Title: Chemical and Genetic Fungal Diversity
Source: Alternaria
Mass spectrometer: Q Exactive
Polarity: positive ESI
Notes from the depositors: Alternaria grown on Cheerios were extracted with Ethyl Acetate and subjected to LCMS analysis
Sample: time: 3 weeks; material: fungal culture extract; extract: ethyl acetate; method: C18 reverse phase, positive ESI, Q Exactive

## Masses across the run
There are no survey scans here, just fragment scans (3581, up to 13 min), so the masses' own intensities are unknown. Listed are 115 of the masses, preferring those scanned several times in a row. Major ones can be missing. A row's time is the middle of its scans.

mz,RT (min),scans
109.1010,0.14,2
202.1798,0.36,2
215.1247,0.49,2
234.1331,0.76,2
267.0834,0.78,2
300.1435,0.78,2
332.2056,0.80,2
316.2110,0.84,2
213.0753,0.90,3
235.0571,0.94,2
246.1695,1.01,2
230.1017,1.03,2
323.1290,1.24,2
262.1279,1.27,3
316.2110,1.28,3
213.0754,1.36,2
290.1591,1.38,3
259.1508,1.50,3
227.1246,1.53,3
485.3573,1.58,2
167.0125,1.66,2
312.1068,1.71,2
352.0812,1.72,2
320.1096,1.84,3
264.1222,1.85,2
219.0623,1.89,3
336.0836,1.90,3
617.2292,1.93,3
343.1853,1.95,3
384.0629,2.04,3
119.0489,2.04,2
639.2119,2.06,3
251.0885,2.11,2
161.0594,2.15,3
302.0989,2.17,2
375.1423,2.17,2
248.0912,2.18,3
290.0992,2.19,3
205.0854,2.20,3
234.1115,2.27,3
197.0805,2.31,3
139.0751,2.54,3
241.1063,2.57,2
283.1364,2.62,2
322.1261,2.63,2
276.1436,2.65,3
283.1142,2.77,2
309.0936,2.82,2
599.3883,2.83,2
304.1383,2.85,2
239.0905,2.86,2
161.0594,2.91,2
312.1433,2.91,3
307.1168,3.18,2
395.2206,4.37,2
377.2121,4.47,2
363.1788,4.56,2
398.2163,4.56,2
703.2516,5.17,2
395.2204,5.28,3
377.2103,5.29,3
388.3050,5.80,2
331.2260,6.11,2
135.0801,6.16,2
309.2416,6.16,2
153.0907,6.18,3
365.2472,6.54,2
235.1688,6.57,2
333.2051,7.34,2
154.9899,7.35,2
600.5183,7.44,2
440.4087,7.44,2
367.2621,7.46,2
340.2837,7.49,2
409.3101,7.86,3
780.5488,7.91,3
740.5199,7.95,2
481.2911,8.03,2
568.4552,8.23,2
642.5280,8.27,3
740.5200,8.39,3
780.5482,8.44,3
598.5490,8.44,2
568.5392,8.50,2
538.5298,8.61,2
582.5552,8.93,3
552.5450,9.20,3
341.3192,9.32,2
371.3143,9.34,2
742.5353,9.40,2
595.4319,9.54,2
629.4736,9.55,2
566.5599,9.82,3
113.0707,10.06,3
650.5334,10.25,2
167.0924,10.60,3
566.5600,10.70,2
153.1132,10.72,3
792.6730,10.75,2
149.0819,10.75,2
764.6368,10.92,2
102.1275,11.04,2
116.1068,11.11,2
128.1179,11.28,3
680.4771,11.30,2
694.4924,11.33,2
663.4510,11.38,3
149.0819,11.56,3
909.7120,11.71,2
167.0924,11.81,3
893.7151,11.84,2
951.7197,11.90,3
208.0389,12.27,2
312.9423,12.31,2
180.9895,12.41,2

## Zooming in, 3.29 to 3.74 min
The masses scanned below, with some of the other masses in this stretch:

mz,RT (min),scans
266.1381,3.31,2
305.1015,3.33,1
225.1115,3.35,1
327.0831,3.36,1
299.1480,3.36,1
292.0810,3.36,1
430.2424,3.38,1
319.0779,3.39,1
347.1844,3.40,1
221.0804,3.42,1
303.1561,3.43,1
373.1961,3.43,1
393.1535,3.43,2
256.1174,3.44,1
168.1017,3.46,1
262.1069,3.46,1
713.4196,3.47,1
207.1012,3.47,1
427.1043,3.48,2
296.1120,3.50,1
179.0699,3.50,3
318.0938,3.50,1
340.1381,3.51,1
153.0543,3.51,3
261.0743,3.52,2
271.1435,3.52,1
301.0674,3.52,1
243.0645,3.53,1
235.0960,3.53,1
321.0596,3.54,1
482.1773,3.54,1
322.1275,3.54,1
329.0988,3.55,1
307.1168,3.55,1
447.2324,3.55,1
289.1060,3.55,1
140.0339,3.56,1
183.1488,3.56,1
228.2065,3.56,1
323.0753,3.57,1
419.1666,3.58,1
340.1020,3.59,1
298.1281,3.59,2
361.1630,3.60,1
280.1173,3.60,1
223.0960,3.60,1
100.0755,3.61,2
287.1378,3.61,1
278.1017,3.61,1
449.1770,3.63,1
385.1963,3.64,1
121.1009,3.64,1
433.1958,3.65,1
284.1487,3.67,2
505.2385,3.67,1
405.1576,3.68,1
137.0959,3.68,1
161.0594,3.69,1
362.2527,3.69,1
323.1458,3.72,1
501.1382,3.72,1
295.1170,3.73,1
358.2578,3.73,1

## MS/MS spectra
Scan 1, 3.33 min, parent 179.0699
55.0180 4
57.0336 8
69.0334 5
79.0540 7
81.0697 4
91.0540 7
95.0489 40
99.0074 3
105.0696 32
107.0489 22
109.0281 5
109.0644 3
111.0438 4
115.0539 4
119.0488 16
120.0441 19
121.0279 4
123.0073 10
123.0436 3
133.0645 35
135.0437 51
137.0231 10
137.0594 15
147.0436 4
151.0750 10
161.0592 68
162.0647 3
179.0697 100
Composition C10H11O3+; not identified further. Estimated probability 1.00.
Fragment ions:
- 179.0697 C10H11O3+ precursor
- 161.0592 C10H9O2+ (loss of H2O)
- 151.0750 C9H11O2+ (loss of CO)
- 147.0436 C9H7O2+ (loss of CH4O)
- 137.0594 C8H9O2+ (loss of C2H2O)
- 137.0231 C7H5O3+ (loss of C3H6)
- 135.0437 C8H7O2+ (loss of C2H4O)
- 133.0645 C9H9O+ (loss of CH2O2)
- 123.0436 C7H7O2+ (loss of C3H4O)
- 121.0279 C7H5O2+ (loss of C3H6O)
- 119.0488 C8H7O+ (loss of C2H4O2)
- 115.0539 C9H7+ (loss of CH2O2 + H2O)
- 111.0438 C6H7O2+ (loss of C4H4O)
- 109.0644 C7H9O+ (loss of C3H2O2)
- 109.0281 C6H5O2+ (loss of C4H6O)
- 107.0489 C7H7O+ (loss of C3H4O2)
- 105.0696 C8H9+ (loss of C2H2O3)
- 99.0074 C4H3O3+ (loss of C6H8)
- 95.0489 C6H7O+ (loss of C4H4O2)
- 91.0540 C7H7+ (loss of C3H4O3)
- 81.0697 C6H9+ (loss of C4H2O3)
- 79.0540 C6H7+
- 69.0334 C4H5O+
- 57.0336 C3H5O+
- 55.0180 C3H3O+

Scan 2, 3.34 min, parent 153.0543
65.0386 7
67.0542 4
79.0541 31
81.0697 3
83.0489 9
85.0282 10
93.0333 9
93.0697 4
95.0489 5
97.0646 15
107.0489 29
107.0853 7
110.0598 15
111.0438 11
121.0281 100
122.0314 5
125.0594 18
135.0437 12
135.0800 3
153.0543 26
Composition C8H9O3+; not identified further. Estimated probability 1.00.
Fragment ions:
- 153.0543 C8H9O3+ precursor
- 135.0437 C8H7O2+ (loss of H2O)
- 125.0594 C7H9O2+ (loss of CO)
- 121.0281 C7H5O2+ (loss of CH4O)
- 111.0438 C6H7O2+ (loss of C2H2O)
- 107.0489 C7H7O+ (loss of CH2O2)
- 97.0646 C6H9O+ (loss of C2O2)
- 95.0489 C6H7O+ (loss of C2H2O2)
- 93.0333 C6H5O+ (loss of C2H4O2)
- 85.0282 C4H5O2+ (loss of C4H4O)
- 83.0489 C5H7O+ (loss of C3H2O2)
- 79.0541 C6H7+ (loss of C2H2O3)
- 67.0542 C5H7+ (loss of C3H2O3)
- 65.0386 C5H5+ (loss of C3H4O3)

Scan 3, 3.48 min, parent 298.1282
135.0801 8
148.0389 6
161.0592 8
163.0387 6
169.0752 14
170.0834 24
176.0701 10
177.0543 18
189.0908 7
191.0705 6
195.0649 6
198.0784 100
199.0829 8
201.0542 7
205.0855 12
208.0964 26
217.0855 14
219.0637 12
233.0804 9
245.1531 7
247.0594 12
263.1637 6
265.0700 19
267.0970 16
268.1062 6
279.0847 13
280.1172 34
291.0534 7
Composition C14H20NO6+; not identified further. A better scan would help confirm this. Some main peaks are unassigned, so the spectrum may be mixed.

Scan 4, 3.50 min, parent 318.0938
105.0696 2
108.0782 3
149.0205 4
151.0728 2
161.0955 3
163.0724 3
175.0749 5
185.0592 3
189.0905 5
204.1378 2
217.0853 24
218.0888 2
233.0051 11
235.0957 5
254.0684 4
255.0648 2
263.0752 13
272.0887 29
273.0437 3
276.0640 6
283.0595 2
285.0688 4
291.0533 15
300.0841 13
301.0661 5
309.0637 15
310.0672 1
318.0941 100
C14H17NNaO6+; most likely C14H17NO6 as [M+Na]+. No structure assigned. Estimated probability 0.93.
Fragment ions:
- 318.0941 C14H17NNaO6+ precursor
- 300.0841 C14H15NNaO5+ (loss of H2O)
- 272.0887 C13H15NNaO4+ (loss of CH2O2)
- 263.0752 C11H14NNaO5+•
- 235.0957 C13H15O4+ (loss of CH2NNaO2)
- 233.0051 C9H6NaO6+ (loss of C5H11N)
- 217.0853 C13H13O3+
- 189.0905 C12H13O2+
- 185.0592 C12H9O2+
- 175.0749 C11H11O2+
- 163.0724 C8H12NaO2+
- 161.0955 C11H13O+
- 151.0728 C7H12NaO2+
- 149.0205 C6H6NaO3+
- 108.0782 C5H11NNa+
- 105.0696 C8H9+

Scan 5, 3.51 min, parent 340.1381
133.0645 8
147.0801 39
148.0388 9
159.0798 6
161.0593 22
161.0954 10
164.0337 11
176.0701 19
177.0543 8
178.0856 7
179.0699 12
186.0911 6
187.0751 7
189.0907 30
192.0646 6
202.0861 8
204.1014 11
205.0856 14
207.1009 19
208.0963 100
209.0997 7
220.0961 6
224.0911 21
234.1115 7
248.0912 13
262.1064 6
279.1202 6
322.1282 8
C16H22NO7+; most likely C16H21NO7 as [M+H]+. No structure assigned. Estimated probability 0.98.
Fragment ions:
- 322.1282 C16H20NO6+ (loss of H2O)
- 262.1064 C14H16NO4+ (loss of C2H6O3)
- 248.0912 C13H14NO4+ (loss of C3H8O3)
- 234.1115 C13H16NO3+
- 224.0911 C11H14NO4+
- 220.0961 C12H14NO3+
- 208.0963 C11H14NO3+
- 207.1009 C12H15O3+
- 205.0856 C12H13O3+
- 204.1014 C12H14NO2+
- 202.0861 C12H12NO2+
- 192.0646 C10H10NO3+
- 189.0907 C12H13O2+
- 187.0751 C12H11O2+
- 186.0911 C12H12NO+
- 179.0699 C10H11O3+
- 178.0856 C10H12NO2+
- 177.0543 C10H9O3+
- 176.0701 C10H10NO2+
- 164.0337 C8H6NO3+
- 161.0954 C11H13O+
- 161.0593 C10H9O2+
- 159.0798 C11H11O+
- 148.0388 C8H6NO2+
- 147.0801 C10H11O+
- 133.0645 C9H9O+

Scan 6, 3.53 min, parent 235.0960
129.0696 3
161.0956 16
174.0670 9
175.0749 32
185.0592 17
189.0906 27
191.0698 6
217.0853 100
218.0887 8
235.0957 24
Composition C13H15O4+; not identified further. Estimated probability 1.00.
Fragment ions:
- 235.0957 C13H15O4+ precursor
- 217.0853 C13H13O3+ (loss of H2O)
- 191.0698 C11H11O3+ (loss of C2H4O)
- 189.0906 C12H13O2+ (loss of CH2O2)
- 185.0592 C12H9O2+
- 175.0749 C11H11O2+ (loss of C2H4O2)
- 161.0956 C11H13O+ (loss of C2H2O3)

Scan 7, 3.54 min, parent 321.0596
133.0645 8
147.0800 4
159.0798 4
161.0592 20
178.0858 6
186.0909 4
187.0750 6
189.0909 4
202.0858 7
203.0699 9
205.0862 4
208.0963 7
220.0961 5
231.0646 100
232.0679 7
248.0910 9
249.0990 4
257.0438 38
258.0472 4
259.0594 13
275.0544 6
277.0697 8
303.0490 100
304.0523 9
C15H13O8+; most likely C15H12O8 as [M+H]+. No structure assigned. Estimated probability 0.96.
Fragment ions:
- 303.0490 C15H11O7+ (loss of H2O)
- 277.0697 C14H13O6+ (loss of CO2)
- 275.0544 C14H11O6+ (loss of CH2O2)
- 259.0594 C14H11O5+ (loss of CH2O3)
- 257.0438 C14H9O5+ (loss of CH2O2 + H2O)
- 231.0646 C13H11O4+ (loss of C2H2O4)
- 203.0699 C12H11O3+
- 189.0909 C12H13O2+
- 187.0750 C12H11O2+
- 161.0592 C10H9O2+
- 159.0798 C11H11O+
- 133.0645 C9H9O+

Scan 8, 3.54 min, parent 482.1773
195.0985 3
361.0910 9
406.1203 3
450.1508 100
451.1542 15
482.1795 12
Best ion formula, uncertain: C24H29NNaO8+. This ion alone may not settle the call. Estimated probability 0.65.
Fragment ions:
- 482.1795 C24H29NNaO8+ precursor
- 450.1508 C23H25NNaO7+ (loss of CH4O)
- 361.0910 C18H17O8+

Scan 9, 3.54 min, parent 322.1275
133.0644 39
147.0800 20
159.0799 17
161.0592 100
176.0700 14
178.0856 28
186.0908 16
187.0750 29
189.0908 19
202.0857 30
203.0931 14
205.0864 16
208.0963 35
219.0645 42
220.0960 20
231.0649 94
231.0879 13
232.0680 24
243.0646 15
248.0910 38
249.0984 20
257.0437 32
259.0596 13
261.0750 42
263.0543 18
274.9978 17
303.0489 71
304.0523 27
Comes out with scan 5, and the two masses fit one molecule, C16H21NO7, as [M+H]+ there and [M+H-H2O]+ here. The ion is then C16H20NO6+.
Fragment ions:
- 263.0543 C13H11O6+ (loss of C3H9N)
- 261.0750 C14H13O5+ (loss of C2H7NO)
- 259.0596 C14H11O5+
- 249.0984 C13H15NO4+•
- 248.0910 C13H14NO4+ (loss of C3H6O2)
- 243.0646 C14H11O4+
- 231.0879 C13H13NO3+•
- 231.0649 C13H11O4+ (loss of C3H9NO2)
- 220.0960 C12H14NO3+
- 219.0645 C12H11O4+
- 208.0963 C11H14NO3+
- 205.0864 C12H13O3+
- 203.0931 C12H13NO2+•
- 202.0857 C12H12NO2+
- 189.0908 C12H13O2+
- 187.0750 C12H11O2+
- 186.0908 C12H12NO+
- 178.0856 C10H12NO2+
- 176.0700 C10H10NO2+
- 161.0592 C10H9O2+
- 159.0799 C11H11O+
- 147.0800 C10H11O+
- 133.0644 C9H9O+

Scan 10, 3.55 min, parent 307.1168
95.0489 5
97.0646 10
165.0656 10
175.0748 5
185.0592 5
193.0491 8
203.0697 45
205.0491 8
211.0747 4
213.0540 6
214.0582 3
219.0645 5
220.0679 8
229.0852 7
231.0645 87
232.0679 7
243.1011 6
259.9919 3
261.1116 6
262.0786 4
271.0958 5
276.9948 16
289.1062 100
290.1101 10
C16H19O6+; most likely C16H18O6 as [M+H]+. No structure assigned. Estimated probability 0.97.
Fragment ions:
- 289.1062 C16H17O5+ (loss of H2O)
- 271.0958 C16H15O4+ (loss of 2 H2O)
- 261.1116 C15H17O4+ (loss of CH2O2)
- 243.1011 C15H15O3+ (loss of CH2O2 + H2O)
- 231.0645 C13H11O4+ (loss of C3H8O2)
- 229.0852 C14H13O3+ (loss of C2H6O3)
- 219.0645 C12H11O4+ (loss of C4H8O2)
- 213.0540 C13H9O3+
- 205.0491 C11H9O4+
- 203.0697 C12H11O3+
- 193.0491 C10H9O4+
- 185.0592 C12H9O2+
- 175.0748 C11H11O2+
- 97.0646 C6H9O+
- 95.0489 C6H7O+

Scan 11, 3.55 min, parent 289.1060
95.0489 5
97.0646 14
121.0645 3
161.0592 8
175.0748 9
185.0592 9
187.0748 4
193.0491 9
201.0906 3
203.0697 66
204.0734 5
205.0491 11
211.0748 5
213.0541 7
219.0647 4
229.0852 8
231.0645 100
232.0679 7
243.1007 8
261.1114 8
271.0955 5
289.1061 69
Appears at about the same time as scan 10, and the two masses fit one molecule, C16H18O6, as [M+H]+ there and [M+H-H2O]+ here. That would make the ion C16H17O5+.
Fragment ions:
- 289.1061 C16H17O5+ precursor
- 271.0955 C16H15O4+ (loss of H2O)
- 261.1114 C15H17O4+ (loss of CO)
- 243.1007 C15H15O3+ (loss of CH2O2)
- 231.0645 C13H11O4+ (loss of C3H6O)
- 229.0852 C14H13O3+ (loss of C2H4O2)
- 213.0541 C13H9O3+ (loss of C3H8O2)
- 211.0748 C14H11O2+ (loss of C2H6O3)
- 205.0491 C11H9O4+ (loss of C5H8O)
- 203.0697 C12H11O3+ (loss of C4H6O2)
- 193.0491 C10H9O4+ (loss of C6H8O)
- 187.0748 C12H11O2+
- 185.0592 C12H9O2+
- 175.0748 C11H11O2+
- 161.0592 C10H9O2+
- 97.0646 C6H9O+
- 95.0489 C6H7O+

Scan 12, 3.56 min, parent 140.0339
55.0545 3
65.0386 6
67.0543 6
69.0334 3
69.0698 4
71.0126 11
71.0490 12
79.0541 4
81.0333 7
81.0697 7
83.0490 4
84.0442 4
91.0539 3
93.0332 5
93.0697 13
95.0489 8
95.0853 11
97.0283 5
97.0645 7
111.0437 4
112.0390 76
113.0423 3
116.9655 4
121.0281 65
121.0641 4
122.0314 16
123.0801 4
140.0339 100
C6H6NO3+; most likely C6H5NO3 as [M+H]+. No structure assigned.

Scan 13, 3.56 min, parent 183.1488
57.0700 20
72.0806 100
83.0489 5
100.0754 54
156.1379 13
Composition C10H19N2O+; not identified further. Estimated probability 1.00.
Fragment ions:
- 156.1379 C9H18NO+ (loss of HCN)
- 100.0754 C5H10NO+ (loss of C5H9N)
- 83.0489 C5H7O+
- 72.0806 C4H10N+
- 57.0700 C4H9+

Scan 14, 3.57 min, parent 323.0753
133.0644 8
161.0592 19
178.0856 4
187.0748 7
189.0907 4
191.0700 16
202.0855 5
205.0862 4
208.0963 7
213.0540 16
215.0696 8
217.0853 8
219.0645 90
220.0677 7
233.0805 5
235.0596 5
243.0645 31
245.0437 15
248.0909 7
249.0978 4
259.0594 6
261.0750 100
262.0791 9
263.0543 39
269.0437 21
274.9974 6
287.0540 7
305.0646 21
C15H15O8+; most likely C15H14O8 as [M+H]+. No structure assigned. Estimated probability 0.98.
Fragment ions:
- 305.0646 C15H13O7+ (loss of H2O)
- 287.0540 C15H11O6+ (loss of 2 H2O)
- 269.0437 C15H9O5+ (loss of 3 H2O)
- 263.0543 C13H11O6+ (loss of C2H4O2)
- 261.0750 C14H13O5+ (loss of CH2O3)
- 259.0594 C14H11O5+ (loss of CH2O2 + H2O)
- 245.0437 C13H9O5+ (loss of C2H6O3)
- 243.0645 C14H11O4+ (loss of CH4O4)
- 235.0596 C12H11O5+ (loss of C3H4O3)
- 233.0805 C13H13O4+ (loss of C2H2O4)
- 219.0645 C12H11O4+
- 217.0853 C13H13O3+
- 215.0696 C13H11O3+
- 213.0540 C13H9O3+
- 205.0862 C12H13O3+
- 191.0700 C11H11O3+
- 187.0748 C12H11O2+
- 161.0592 C10H9O2+
- 133.0644 C9H9O+
Candidates for C15H14O8 [M+H]+, with the chance of each:
- COc1cc(O)c(C(=O)O)c(C2=CC(=O)OC2(C)CC(=O)O)c1, p=0.32
- COc1cc(O)c2c(c1)C1(CC(=O)O)OC(=O)CC1(C)OC2=O, p=0.08
- COc1cc(O)c2c(c1)C(=CC(=O)O)C(C)(CC(=O)O)OC2=O, p=0.06
- other, p=0.54

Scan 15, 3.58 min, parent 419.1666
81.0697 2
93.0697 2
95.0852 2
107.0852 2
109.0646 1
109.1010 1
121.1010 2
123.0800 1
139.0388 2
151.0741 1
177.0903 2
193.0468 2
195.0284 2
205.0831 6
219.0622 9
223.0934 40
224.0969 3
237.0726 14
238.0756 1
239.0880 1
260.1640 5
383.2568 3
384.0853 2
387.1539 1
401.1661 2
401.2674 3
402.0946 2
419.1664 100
C20H28NaO8+; most likely C20H28O8 as [M+Na]+. No structure assigned. Estimated probability 0.99.
Fragment ions:
- 419.1664 C20H28NaO8+ precursor
- 237.0726 C10H14NaO5+
- 223.0934 C10H16NaO4+
- 219.0622 C10H12NaO4+
- 205.0831 C10H14NaO3+
- 195.0284 C9H7O5+
- 193.0468 C8H10NaO4+
- 177.0903 C11H13O2+
- 139.0388 C7H7O3+
- 107.0852 C8H11+
- 95.0852 C7H11+
- 93.0697 C7H9+
- 81.0697 C6H9+

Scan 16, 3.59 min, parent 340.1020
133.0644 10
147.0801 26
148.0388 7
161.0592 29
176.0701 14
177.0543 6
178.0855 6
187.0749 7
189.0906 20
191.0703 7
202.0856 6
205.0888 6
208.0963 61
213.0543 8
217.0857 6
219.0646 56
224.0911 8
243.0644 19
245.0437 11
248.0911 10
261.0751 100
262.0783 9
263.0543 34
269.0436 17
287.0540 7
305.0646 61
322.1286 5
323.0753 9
Elutes with scan 14, and together they fit one molecule, C15H14O8, as [M+H]+ there and [M+NH4]+ here. The ion is then C15H18NO8+.
Fragment ions:
- 323.0753 C15H15O8+ (loss of NH3)
- 305.0646 C15H13O7+ (loss of H2O + NH3)
- 287.0540 C15H11O6+ (loss of 2 H2O + NH3)
- 269.0436 C15H9O5+
- 263.0543 C13H11O6+ (loss of C2H7NO2)
- 261.0751 C14H13O5+ (loss of CH5NO3)
- 248.0911 C13H14NO4+ (loss of C2H4O4)
- 245.0437 C13H9O5+
- 243.0644 C14H11O4+
- 224.0911 C11H14NO4+
- 219.0646 C12H11O4+
- 217.0857 C13H13O3+
- 213.0543 C13H9O3+
- 208.0963 C11H14NO3+
- 202.0856 C12H12NO2+
- 191.0703 C11H11O3+
- 189.0906 C12H13O2+
- 187.0749 C12H11O2+
- 178.0855 C10H12NO2+
- 177.0543 C10H9O3+
- 176.0701 C10H10NO2+
- 161.0592 C10H9O2+
- 147.0801 C10H11O+
- 133.0644 C9H9O+

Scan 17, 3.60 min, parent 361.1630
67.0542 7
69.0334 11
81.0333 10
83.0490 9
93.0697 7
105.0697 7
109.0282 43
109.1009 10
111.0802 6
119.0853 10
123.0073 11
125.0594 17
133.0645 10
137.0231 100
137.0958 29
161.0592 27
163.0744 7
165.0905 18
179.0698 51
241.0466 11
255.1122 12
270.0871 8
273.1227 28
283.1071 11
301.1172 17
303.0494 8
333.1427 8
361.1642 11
C20H25O6+; most likely C20H24O6 as [M+H]+. No structure assigned. Estimated probability 0.73.
Fragment ions:
- 361.1642 C20H25O6+ precursor
- 179.0698 C10H11O3+
- 165.0905 C10H13O2+
- 163.0744 C10H11O2+
- 161.0592 C10H9O2+
- 137.0958 C9H13O+
- 137.0231 C7H5O3+
- 133.0645 C9H9O+
- 125.0594 C7H9O2+
- 119.0853 C9H11+
- 111.0802 C7H11O+
- 109.1009 C8H13+
- 109.0282 C6H5O2+
- 105.0697 C8H9+
- 93.0697 C7H9+
- 83.0490 C5H7O+
- 81.0333 C5H5O+
- 69.0334 C4H5O+
- 67.0542 C5H7+

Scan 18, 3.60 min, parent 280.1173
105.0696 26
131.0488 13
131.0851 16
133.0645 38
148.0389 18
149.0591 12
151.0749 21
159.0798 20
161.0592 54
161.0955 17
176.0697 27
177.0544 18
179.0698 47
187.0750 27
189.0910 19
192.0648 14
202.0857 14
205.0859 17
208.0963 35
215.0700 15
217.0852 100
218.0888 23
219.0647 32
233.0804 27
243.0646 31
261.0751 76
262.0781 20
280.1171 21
Best ion formula, uncertain: C14H18NO5+. Estimated probability 0.79.
Fragment ions:
- 280.1171 C14H18NO5+ precursor
- 233.0804 C13H13O4+ (loss of CH5NO)
- 219.0647 C12H11O4+ (loss of C2H7NO)
- 217.0852 C13H13O3+ (loss of CH5NO2)
- 215.0700 C13H11O3+
- 208.0963 C11H14NO3+ (loss of C3H4O2)
- 205.0859 C12H13O3+ (loss of C2H5NO2)
- 202.0857 C12H12NO2+ (loss of C2H6O3)
- 192.0648 C10H10NO3+ (loss of C4H8O2)
- 189.0910 C12H13O2+ (loss of C2H5NO3)
- 187.0750 C12H11O2+ (loss of C2H7NO3)
- 179.0698 C10H11O3+
- 177.0544 C10H9O3+
- 176.0697 C10H10NO2+
- 161.0955 C11H13O+
- 161.0592 C10H9O2+
- 159.0798 C11H11O+
- 151.0749 C9H11O2+
- 149.0591 C9H9O2+
- 148.0389 C8H6NO2+
- 133.0645 C9H9O+
- 131.0851 C10H11+
- 131.0488 C9H7O+
- 105.0696 C8H9+
Candidates for C14H17NO5 [M+H]+, with the chance of each:
- C=C1C(O)C2(C(=O)N1OC)C(=CCC)C=CC(=O)C2O, p=0.30
- CCC=C1C=CC(=O)C(O)C12C(=O)N(OC)C1(C)OC21, p=0.09
- other, p=0.61

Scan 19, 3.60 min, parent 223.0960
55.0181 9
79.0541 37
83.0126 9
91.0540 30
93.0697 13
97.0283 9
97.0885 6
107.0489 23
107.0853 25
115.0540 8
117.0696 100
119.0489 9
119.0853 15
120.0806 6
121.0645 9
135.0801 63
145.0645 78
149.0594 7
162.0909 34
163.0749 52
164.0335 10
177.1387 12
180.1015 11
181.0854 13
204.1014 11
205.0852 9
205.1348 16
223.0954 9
Composition C12H15O4+; not identified further. Estimated probability 1.00.
Fragment ions:
- 223.0954 C12H15O4+ precursor
- 205.0852 C12H13O3+ (loss of H2O)
- 181.0854 C10H13O3+ (loss of C2H2O)
- 163.0749 C10H11O2+ (loss of C2H4O2)
- 149.0594 C9H9O2+ (loss of C3H6O2)
- 145.0645 C10H9O+ (loss of C2H6O3)
- 135.0801 C9H11O+ (loss of C3H4O3)
- 121.0645 C8H9O+
- 119.0853 C9H11+
- 119.0489 C8H7O+
- 117.0696 C9H9+
- 115.0540 C9H7+
- 107.0853 C8H11+
- 107.0489 C7H7O+
- 97.0283 C5H5O2+
- 93.0697 C7H9+
- 91.0540 C7H7+
- 83.0126 C4H3O2+
- 79.0541 C6H7+
- 55.0181 C3H3O+

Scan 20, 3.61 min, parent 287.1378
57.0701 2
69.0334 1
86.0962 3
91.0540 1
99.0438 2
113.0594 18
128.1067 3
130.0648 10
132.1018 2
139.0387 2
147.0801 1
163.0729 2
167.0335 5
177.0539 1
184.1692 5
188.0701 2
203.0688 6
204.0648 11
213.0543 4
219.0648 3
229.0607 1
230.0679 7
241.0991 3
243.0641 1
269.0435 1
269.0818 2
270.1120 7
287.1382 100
Best ion formula, uncertain: C16H19N2O3+. Estimated probability 0.53.
Fragment ions:
- 287.1382 C16H19N2O3+ precursor
- 270.1120 C16H16NO3+ (loss of NH3)
- 230.0679 C12H10N2O3+•
- 229.0607 C12H9N2O3+ (loss of C4H10)
- 213.0543 C13H9O3+ (loss of C3H10N2)
- 204.0648 C11H10NO3+ (loss of C5H9N)
- 203.0688 C12H11O3+ (loss of C4H8N2)
- 188.0701 C11H10NO2+ (loss of C5H9NO)
- 177.0539 C10H9O3+
- 147.0801 C10H11O+
- 139.0387 C7H7O3+
- 132.1018 C6H14NO2+
- 130.0648 C9H8N+
- 128.1067 C7H14NO+
- 113.0594 C6H9O2+
- 99.0438 C5H7O2+
- 91.0540 C7H7+
- 86.0962 C5H12N+
- 69.0334 C4H5O+
- 57.0701 C4H9+

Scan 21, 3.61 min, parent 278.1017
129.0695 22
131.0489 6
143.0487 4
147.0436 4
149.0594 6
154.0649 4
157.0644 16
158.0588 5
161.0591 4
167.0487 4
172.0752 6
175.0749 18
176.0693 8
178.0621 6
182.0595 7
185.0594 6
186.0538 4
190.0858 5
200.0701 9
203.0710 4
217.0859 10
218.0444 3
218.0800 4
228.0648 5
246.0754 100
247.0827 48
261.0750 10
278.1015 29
Composition C14H16NO5+; not identified further. Estimated probability 0.96.
Fragment ions:
- 278.1015 C14H16NO5+ precursor
- 261.0750 C14H13O5+ (loss of NH3)
- 247.0827 C13H13NO4+•
- 246.0754 C13H12NO4+ (loss of CH4O)
- 228.0648 C13H10NO3+
- 217.0859 C13H13O3+ (loss of CH3NO2)
- 200.0701 C12H10NO2+ (loss of C2H6O3)
- 190.0858 C11H12NO2+ (loss of C3H4O3)
- 185.0594 C12H9O2+ (loss of C2H7NO3)
- 182.0595 C12H8NO+
- 176.0693 C10H10NO2+
- 175.0749 C11H11O2+
- 172.0752 C11H10NO+
- 161.0591 C10H9O2+
- 158.0588 C10H8NO+
- 157.0644 C11H9O+
- 154.0649 C11H8N+
- 149.0594 C9H9O2+
- 147.0436 C9H7O2+
- 143.0487 C10H7O+
- 131.0489 C9H7O+
- 129.0695 C10H9+

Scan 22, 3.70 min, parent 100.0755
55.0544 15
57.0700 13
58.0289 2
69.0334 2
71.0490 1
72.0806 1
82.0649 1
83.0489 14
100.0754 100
Composition C5H10NO+; not identified further. Estimated probability 1.00.
Fragment ions:
- 100.0754 C5H10NO+ precursor
- 83.0489 C5H7O+ (loss of NH3)
- 82.0649 C5H8N+ (loss of H2O)
- 72.0806 C4H10N+ (loss of CO)
- 71.0490 C4H7O+ (loss of CH3N)
- 69.0334 C4H5O+ (loss of CH5N)
- 58.0289 C2H4NO+ (loss of C3H6)
- 57.0700 C4H9+ (loss of HNCO)
- 55.0544 C4H7+ (loss of CH3NO)

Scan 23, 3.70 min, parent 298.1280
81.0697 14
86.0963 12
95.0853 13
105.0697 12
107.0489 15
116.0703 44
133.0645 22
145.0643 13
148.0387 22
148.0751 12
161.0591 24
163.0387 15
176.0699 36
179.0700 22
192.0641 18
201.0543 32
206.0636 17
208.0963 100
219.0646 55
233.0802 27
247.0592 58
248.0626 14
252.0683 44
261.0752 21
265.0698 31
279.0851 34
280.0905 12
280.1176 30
Best ion formula, uncertain: C14H20NO6+. Estimated probability 0.88.
Fragment ions:
- 280.1176 C14H18NO5+ (loss of H2O)
- 233.0802 C13H13O4+
- 219.0646 C12H11O4+
- 208.0963 C11H14NO3+ (loss of C3H6O3)
- 201.0543 C12H9O3+
- 179.0700 C10H11O3+
- 176.0699 C10H10NO2+
- 163.0387 C9H7O3+
- 161.0591 C10H9O2+
- 148.0751 C9H10NO+
- 148.0387 C8H6NO2+
- 145.0643 C10H9O+
- 133.0645 C9H9O+
- 116.0703 C5H10NO2+
- 107.0489 C7H7O+
- 105.0697 C8H9+
- 95.0853 C7H11+
- 86.0963 C5H12N+
- 81.0697 C6H9+
Candidates for C14H19NO6 [M+H]+, with the chance of each:
- Triticone E, CCC=C1C=CC(=O)C(O)C12C(=O)N(OC)C(C)(O)C2O, p=0.14
- other, p=0.86

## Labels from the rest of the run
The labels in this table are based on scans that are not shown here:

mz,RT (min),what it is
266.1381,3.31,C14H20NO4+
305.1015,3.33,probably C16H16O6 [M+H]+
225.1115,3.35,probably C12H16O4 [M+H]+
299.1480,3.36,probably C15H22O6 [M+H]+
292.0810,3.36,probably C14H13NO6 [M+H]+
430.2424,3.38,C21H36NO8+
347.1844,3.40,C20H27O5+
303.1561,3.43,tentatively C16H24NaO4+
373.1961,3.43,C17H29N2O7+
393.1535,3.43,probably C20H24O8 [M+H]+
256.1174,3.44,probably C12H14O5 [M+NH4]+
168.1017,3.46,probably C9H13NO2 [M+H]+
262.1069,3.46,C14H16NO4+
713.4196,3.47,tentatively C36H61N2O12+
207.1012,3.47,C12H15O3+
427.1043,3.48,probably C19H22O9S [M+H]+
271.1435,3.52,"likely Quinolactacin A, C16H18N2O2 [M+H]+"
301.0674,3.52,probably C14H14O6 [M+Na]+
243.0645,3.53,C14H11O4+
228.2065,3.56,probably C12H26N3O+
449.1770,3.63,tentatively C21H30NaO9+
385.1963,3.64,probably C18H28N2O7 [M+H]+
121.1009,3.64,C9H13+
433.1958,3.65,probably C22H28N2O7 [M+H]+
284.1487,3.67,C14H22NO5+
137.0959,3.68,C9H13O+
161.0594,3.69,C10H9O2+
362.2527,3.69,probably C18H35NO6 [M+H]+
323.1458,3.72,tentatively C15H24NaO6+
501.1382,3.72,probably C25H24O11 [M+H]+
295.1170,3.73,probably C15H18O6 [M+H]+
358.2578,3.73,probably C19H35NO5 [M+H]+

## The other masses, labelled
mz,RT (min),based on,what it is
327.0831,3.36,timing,probably [M+Na]+ of the molecule that gives 305.1015 (C16H16O6)
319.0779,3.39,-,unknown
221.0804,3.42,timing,probably [M+H-H2O]+ of the molecule that gives 256.1174 (C12H14O5)
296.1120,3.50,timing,probably [M+H]+ of the molecule that gives 318.0938 (C14H17NO6)
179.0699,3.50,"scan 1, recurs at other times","C10H11O3+ (perhaps background, or a peak's tail)"
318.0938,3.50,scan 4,probably C14H17NO6 [M+Na]+
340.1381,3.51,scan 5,probably C16H21NO7 [M+H]+
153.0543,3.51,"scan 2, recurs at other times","C8H9O3+ (perhaps background, or a peak's tail)"
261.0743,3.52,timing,probably [M+H-H2O]+ of the molecule that gives 301.0674 (C14H14O6)
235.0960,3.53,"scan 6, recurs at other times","C13H15O4+ (perhaps background, or a peak's tail)"
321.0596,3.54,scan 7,probably C15H12O8 [M+H]+
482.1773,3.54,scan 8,tentatively C24H29NNaO8+
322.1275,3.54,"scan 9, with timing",probably [M+H-H2O]+ of the molecule that gives 340.1381 (C16H21NO7)
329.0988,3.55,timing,probably [M+Na]+ of the molecule that gives 307.1168 (C16H18O6)
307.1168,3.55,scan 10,probably C16H18O6 [M+H]+
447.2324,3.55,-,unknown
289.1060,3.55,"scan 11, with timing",probably [M+H-H2O]+ of the molecule that gives 307.1168 (C16H18O6)
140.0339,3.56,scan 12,probably C6H5NO3 [M+H]+
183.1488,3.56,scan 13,C10H19N2O+
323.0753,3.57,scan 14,probably C15H14O8 [M+H]+
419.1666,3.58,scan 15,probably C20H28O8 [M+Na]+
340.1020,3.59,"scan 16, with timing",probably [M+NH4]+ of the molecule that gives 323.0753 (C15H14O8)
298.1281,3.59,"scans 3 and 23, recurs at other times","probably C14H20NO6+ (the spectrum may be mixed) (perhaps background, or a peak's tail)"
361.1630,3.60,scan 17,probably C20H24O6 [M+H]+
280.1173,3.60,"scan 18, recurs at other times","tentatively C14H18NO5+ (perhaps background, or a peak's tail)"
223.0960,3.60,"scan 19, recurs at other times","C12H15O4+ (perhaps background, or a peak's tail)"
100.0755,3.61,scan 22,C5H10NO+
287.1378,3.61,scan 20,tentatively C16H19N2O3+
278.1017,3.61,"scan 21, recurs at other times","C14H16NO5+ (perhaps background, or a peak's tail)"
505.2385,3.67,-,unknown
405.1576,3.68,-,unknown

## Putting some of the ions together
- At 3.33 min, 2 masses probably come from one molecule, C16H16O6: 305.1015 [M+H]+ and 327.0831 [M+Na]+.
- At 3.44 min, 2 masses probably come from one molecule, C12H14O5: 256.1174 [M+NH4]+ and 221.0804 [M+H-H2O]+.
- At 3.50 min, 2 masses probably come from one molecule, C14H17NO6: 318.0938 [M+Na]+ and 296.1120 [M+H]+.
- At 3.51 min, 2 masses probably come from one molecule, C16H21NO7: 340.1381 [M+H]+ and 322.1275 [M+H-H2O]+.
- At 3.52 min, 2 masses probably come from one molecule, C14H14O6: 301.0674 [M+Na]+ and 261.0743 [M+H-H2O]+.
- At 3.55 min, 3 masses probably come from one molecule, C16H18O6: 307.1168 [M+H]+, 329.0988 [M+Na]+ and 289.1060 [M+H-H2O]+.
- At 3.57 min, 2 masses probably come from one molecule, C15H14O8: 323.0753 [M+H]+ and 340.1020 [M+NH4]+.